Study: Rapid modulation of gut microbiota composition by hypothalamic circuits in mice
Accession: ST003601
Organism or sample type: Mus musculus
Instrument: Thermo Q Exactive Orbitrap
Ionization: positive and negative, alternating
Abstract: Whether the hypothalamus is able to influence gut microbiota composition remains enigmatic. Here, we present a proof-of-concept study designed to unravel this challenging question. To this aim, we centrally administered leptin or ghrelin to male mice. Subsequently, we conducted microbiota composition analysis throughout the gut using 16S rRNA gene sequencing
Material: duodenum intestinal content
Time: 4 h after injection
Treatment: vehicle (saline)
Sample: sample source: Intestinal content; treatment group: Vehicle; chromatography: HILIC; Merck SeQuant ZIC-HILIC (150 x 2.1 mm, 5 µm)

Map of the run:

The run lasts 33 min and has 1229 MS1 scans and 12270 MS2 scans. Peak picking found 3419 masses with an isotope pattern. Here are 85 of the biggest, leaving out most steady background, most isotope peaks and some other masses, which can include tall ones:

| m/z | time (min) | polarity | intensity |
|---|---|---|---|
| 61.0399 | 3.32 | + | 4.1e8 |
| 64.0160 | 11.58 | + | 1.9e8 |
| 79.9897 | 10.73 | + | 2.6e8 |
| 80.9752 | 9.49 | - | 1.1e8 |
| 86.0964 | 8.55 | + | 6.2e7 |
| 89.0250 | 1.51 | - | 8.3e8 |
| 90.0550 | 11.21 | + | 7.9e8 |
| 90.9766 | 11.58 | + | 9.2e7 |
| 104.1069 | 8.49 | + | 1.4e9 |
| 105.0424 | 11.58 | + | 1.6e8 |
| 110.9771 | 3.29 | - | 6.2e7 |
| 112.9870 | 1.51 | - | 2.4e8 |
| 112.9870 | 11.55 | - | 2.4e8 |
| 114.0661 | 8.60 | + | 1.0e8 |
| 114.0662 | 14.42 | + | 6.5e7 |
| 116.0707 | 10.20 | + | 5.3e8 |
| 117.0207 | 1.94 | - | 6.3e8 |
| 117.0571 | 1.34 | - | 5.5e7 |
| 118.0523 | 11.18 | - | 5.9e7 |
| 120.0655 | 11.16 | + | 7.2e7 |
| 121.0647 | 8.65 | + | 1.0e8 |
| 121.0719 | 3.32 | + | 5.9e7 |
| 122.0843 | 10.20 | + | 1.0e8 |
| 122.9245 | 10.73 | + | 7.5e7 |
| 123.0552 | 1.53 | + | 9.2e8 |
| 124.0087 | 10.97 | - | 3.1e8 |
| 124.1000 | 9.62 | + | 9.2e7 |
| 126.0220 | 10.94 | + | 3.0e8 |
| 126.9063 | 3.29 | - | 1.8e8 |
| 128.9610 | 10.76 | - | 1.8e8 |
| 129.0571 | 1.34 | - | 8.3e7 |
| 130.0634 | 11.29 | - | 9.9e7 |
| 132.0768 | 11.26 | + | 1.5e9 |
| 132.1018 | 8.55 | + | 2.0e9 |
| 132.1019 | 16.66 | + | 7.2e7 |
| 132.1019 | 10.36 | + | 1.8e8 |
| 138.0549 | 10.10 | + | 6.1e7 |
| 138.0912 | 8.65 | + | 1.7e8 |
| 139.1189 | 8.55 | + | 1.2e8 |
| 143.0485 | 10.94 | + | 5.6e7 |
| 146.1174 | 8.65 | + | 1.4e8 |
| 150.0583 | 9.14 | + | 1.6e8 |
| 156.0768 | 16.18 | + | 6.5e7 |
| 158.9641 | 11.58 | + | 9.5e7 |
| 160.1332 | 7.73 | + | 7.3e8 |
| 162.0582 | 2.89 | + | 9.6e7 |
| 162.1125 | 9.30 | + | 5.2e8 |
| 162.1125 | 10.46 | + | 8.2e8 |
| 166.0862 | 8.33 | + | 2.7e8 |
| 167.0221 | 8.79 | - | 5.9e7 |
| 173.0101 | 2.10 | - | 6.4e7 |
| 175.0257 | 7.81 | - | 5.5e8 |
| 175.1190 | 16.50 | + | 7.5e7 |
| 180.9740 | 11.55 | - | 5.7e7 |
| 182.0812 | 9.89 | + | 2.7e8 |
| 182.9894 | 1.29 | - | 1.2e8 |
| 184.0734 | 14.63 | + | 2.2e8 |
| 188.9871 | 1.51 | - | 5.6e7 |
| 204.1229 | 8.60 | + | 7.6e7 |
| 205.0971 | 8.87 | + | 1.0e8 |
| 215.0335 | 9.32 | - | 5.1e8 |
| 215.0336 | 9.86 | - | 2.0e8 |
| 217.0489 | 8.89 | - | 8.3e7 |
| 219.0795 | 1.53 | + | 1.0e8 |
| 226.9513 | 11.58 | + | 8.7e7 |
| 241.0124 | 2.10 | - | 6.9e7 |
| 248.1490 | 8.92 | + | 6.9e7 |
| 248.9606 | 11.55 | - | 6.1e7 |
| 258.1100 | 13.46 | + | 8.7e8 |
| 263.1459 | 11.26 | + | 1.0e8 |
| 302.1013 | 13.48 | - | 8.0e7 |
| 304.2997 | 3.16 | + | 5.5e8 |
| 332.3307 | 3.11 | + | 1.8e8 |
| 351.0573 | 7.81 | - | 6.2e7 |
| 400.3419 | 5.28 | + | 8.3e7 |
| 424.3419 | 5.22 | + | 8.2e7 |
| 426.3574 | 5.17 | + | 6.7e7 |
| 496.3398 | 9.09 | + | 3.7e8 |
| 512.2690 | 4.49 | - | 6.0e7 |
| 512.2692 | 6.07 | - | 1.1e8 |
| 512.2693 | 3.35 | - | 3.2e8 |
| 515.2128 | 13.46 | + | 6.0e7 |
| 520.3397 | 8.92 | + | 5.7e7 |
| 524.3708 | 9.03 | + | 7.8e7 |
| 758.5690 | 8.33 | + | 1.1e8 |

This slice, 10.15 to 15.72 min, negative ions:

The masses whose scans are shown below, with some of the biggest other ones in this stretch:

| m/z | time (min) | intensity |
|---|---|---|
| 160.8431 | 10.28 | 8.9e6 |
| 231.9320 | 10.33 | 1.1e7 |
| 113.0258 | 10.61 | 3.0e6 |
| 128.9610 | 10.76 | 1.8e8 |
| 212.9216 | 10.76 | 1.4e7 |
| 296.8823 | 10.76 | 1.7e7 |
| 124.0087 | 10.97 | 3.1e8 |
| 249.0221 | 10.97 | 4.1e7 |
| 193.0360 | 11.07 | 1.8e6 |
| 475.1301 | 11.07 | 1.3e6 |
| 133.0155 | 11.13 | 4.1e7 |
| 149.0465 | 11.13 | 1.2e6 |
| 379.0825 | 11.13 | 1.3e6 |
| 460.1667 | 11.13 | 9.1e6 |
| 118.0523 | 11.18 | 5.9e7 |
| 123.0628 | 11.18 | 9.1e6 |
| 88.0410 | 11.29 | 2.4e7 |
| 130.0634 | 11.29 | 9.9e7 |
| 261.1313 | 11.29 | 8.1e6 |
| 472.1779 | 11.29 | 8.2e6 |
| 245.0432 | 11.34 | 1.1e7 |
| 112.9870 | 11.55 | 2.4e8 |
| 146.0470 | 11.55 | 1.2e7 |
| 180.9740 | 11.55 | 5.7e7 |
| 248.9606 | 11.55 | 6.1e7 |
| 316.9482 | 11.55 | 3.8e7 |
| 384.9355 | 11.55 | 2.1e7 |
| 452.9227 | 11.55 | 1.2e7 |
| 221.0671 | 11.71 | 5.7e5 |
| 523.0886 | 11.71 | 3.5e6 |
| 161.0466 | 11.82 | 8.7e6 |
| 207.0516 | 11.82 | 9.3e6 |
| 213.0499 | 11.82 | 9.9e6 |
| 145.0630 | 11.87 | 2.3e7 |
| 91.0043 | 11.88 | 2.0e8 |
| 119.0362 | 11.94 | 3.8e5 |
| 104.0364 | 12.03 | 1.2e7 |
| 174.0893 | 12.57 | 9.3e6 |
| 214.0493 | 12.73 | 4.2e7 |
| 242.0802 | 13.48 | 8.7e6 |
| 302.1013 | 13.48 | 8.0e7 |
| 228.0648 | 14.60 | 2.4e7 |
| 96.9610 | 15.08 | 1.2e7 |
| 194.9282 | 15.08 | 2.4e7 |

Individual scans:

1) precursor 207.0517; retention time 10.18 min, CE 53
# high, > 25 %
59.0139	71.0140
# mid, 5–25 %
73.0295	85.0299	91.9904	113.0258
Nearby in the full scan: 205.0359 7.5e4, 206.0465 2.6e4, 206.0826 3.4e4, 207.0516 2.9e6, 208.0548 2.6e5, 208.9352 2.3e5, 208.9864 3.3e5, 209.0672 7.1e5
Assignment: The ion is C7H11O7-. Estimated probability 0.91.
Peak formulas, by exact mass: m/z 85.0299 C4H5O2- (loss of C3H6O5); m/z 73.0295 C3H5O2- (loss of C4H6O5); m/z 71.0140 C3H3O2- (loss of C4H8O5); m/z 59.0139 C2H3O2- (loss of C5H8O5)

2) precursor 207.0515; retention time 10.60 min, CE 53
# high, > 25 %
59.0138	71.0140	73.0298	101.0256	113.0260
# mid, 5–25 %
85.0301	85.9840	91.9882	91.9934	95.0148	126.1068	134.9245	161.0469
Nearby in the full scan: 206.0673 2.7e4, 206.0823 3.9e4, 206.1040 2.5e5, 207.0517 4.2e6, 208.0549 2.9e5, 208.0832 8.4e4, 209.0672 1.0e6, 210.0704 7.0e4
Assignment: The ion is C7H11O7-. Estimated probability 0.91.
Peak formulas, by exact mass: m/z 95.0148 C5H3O2-; m/z 85.0301 C4H5O2- (loss of C3H6O5); m/z 73.0298 C3H5O2- (loss of C4H6O5); m/z 71.0140 C3H3O2- (loss of C4H8O5); m/z 59.0138 C2H3O2- (loss of C5H8O5)

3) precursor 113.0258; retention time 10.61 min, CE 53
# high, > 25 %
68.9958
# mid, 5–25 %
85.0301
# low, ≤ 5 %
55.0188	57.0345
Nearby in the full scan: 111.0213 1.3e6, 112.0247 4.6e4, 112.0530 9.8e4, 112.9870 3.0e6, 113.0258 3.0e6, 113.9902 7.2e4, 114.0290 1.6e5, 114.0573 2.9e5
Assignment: By mass alone: 85.0301 C4H5O2-. The spectrum may be mixed.

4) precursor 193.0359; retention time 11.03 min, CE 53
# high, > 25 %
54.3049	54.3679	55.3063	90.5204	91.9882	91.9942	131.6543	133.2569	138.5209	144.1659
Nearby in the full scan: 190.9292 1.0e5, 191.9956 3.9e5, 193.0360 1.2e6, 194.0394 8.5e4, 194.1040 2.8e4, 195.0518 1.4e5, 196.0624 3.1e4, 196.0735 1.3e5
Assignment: Tentative composition C7H5N4O3-. This ion alone may not settle the call. Some main peaks are unassigned, so the spectrum may be mixed.

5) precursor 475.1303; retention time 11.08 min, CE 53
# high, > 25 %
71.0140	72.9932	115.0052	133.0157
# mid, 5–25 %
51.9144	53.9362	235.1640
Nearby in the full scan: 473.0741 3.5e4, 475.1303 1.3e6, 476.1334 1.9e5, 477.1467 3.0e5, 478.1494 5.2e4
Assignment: By mass alone: 72.9932 C2HO3-, 71.0140 C3H3O2-.

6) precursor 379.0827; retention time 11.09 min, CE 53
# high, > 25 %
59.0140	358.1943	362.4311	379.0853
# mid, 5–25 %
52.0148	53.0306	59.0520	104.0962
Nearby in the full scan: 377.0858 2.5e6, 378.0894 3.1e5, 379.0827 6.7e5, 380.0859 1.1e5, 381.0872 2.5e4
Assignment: Tentative composition C12H22ClO11-. What was isolated is the M+2 isotope of that ion.

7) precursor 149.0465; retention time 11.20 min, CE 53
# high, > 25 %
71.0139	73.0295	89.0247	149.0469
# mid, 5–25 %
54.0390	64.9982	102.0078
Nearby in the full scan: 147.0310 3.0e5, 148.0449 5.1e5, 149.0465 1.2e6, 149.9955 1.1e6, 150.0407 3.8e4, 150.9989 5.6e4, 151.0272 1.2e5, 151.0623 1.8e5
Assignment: Mass differences fit C2H4O2 to 89.0247. By mass alone: 89.0247 C3H5O3-, 73.0295 C3H5O2-, 71.0139 C3H3O2-. Possible markers: 89.0247 (lactate).

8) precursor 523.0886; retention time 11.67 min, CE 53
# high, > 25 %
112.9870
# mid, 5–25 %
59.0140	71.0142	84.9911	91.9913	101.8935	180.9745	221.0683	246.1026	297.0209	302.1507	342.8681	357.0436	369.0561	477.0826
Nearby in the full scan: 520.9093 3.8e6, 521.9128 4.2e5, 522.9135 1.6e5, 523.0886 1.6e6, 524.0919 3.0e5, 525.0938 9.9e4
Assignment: Mass differences fit CH2O2 to 477.0826. By mass alone: 71.0142 C3H3O2-, 59.0140 C2H3O2-.

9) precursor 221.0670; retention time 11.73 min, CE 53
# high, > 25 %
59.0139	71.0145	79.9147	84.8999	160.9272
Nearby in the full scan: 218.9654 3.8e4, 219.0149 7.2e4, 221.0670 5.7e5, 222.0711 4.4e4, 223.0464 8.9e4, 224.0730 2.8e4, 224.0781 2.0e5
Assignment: Tentative composition C8H13O7-. Estimated probability 0.60.
Peak formulas, by exact mass: m/z 71.0145 C3H3O2- (loss of C5H10O5); m/z 59.0139 C2H3O2- (loss of C6H10O5)

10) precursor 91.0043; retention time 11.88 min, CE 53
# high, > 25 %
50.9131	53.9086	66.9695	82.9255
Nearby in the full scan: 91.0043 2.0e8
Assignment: Reads as inorganic or metal-containing ion. Estimated probability 0.65.

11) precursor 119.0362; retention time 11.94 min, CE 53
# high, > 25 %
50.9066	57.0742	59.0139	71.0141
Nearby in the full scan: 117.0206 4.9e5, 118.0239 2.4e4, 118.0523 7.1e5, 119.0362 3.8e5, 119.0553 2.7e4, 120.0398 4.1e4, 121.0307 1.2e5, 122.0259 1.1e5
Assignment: Tentative composition C5H3N4-. Some main peaks are unassigned, so the spectrum may be mixed.

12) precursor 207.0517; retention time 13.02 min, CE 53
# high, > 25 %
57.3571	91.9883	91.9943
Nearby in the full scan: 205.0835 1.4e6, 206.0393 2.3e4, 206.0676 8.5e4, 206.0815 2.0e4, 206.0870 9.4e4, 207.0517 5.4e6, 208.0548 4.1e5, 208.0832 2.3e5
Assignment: Tentative composition C7H11O7-. A better scan would help confirm this. Some main peaks are unassigned, so the spectrum may be mixed.

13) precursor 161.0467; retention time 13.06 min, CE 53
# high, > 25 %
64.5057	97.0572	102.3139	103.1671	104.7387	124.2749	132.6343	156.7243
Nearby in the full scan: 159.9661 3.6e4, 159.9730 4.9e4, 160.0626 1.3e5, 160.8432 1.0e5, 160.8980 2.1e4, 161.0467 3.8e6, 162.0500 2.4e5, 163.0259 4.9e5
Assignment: Tentative composition C7H5N4O-. This ion alone may not settle the call. Some main peaks are unassigned, so the spectrum may be mixed.

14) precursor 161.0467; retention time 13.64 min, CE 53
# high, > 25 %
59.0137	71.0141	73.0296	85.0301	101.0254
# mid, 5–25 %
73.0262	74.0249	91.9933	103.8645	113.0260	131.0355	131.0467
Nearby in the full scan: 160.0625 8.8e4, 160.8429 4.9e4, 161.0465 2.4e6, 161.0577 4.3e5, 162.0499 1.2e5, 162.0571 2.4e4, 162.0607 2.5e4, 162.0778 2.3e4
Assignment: Mass differences fit CH2O to 131.0355, C2H4O2 to 101.0254. By mass alone: 131.0355 C5H7O4-, 85.0301 C4H5O2-, 73.0296 C3H5O2-, 71.0141 C3H3O2-, 59.0137 C2H3O2-.

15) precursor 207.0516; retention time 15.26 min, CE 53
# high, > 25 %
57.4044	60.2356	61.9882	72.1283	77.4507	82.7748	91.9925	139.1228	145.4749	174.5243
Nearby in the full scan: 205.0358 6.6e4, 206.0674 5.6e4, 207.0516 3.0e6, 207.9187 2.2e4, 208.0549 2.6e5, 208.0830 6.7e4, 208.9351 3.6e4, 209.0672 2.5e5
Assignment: The ion is C7H11O7-. A better scan would help confirm this. Some main peaks are unassigned, so the spectrum may be mixed.

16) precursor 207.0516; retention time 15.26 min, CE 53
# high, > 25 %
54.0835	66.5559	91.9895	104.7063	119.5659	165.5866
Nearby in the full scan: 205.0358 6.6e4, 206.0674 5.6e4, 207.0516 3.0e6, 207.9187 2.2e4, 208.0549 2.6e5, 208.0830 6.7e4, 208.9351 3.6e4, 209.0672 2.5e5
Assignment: The ion is C7H11O7-. A better scan would help confirm this. Some main peaks are unassigned, so the spectrum may be mixed.

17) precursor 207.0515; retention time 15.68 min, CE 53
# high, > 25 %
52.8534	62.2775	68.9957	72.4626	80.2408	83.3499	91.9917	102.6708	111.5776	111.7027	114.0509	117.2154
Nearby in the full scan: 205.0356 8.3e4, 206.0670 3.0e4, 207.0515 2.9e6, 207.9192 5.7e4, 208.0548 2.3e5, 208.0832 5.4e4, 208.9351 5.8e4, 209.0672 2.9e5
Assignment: The ion is C7H11O7-. A better scan would help confirm this. Some main peaks are unassigned, so the spectrum may be mixed.

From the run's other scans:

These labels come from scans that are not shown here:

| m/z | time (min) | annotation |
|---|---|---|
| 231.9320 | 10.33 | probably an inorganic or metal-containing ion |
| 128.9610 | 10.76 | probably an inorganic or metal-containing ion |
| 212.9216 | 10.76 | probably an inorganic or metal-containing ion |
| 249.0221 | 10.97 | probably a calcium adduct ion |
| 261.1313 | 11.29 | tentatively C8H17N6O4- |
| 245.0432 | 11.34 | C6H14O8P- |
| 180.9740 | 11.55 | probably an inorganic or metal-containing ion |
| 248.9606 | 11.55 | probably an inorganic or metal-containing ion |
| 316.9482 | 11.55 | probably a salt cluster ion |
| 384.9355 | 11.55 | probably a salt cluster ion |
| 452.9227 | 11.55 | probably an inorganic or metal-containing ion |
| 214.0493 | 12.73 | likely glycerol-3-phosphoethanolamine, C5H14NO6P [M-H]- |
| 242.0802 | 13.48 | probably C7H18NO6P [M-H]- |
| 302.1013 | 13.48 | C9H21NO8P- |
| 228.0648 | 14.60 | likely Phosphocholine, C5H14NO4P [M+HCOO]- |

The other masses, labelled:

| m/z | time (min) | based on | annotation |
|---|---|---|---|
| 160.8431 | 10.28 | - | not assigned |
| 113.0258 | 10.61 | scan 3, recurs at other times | not assigned (perhaps background, or a peak's tail) |
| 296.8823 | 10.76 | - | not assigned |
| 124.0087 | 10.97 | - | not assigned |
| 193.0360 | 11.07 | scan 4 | tentatively C7H5N4O3- (the spectrum may be mixed) |
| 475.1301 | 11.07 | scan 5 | not assigned |
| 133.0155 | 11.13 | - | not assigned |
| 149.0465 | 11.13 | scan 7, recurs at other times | not assigned (perhaps background, or a peak's tail) |
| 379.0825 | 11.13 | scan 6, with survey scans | probably an isotope peak of 377.0857 |
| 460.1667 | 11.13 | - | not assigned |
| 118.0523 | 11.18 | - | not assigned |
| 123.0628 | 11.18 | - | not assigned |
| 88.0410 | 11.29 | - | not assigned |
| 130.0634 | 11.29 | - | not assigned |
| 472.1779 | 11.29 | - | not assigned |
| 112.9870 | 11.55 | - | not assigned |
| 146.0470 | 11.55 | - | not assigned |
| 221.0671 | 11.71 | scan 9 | tentatively C8H13O7- |
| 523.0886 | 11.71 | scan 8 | not assigned |
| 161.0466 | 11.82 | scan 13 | tentatively C7H5N4O- (the spectrum may be mixed) |
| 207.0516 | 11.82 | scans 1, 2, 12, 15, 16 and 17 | C7H11O7- |
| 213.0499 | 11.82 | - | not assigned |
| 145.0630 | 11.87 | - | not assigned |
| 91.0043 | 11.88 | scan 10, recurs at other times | probably an inorganic or metal-containing ion (perhaps background, or a peak's tail) |
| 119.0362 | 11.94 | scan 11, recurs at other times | tentatively C5H3N4- (the spectrum may be mixed) (perhaps background, or a peak's tail) |
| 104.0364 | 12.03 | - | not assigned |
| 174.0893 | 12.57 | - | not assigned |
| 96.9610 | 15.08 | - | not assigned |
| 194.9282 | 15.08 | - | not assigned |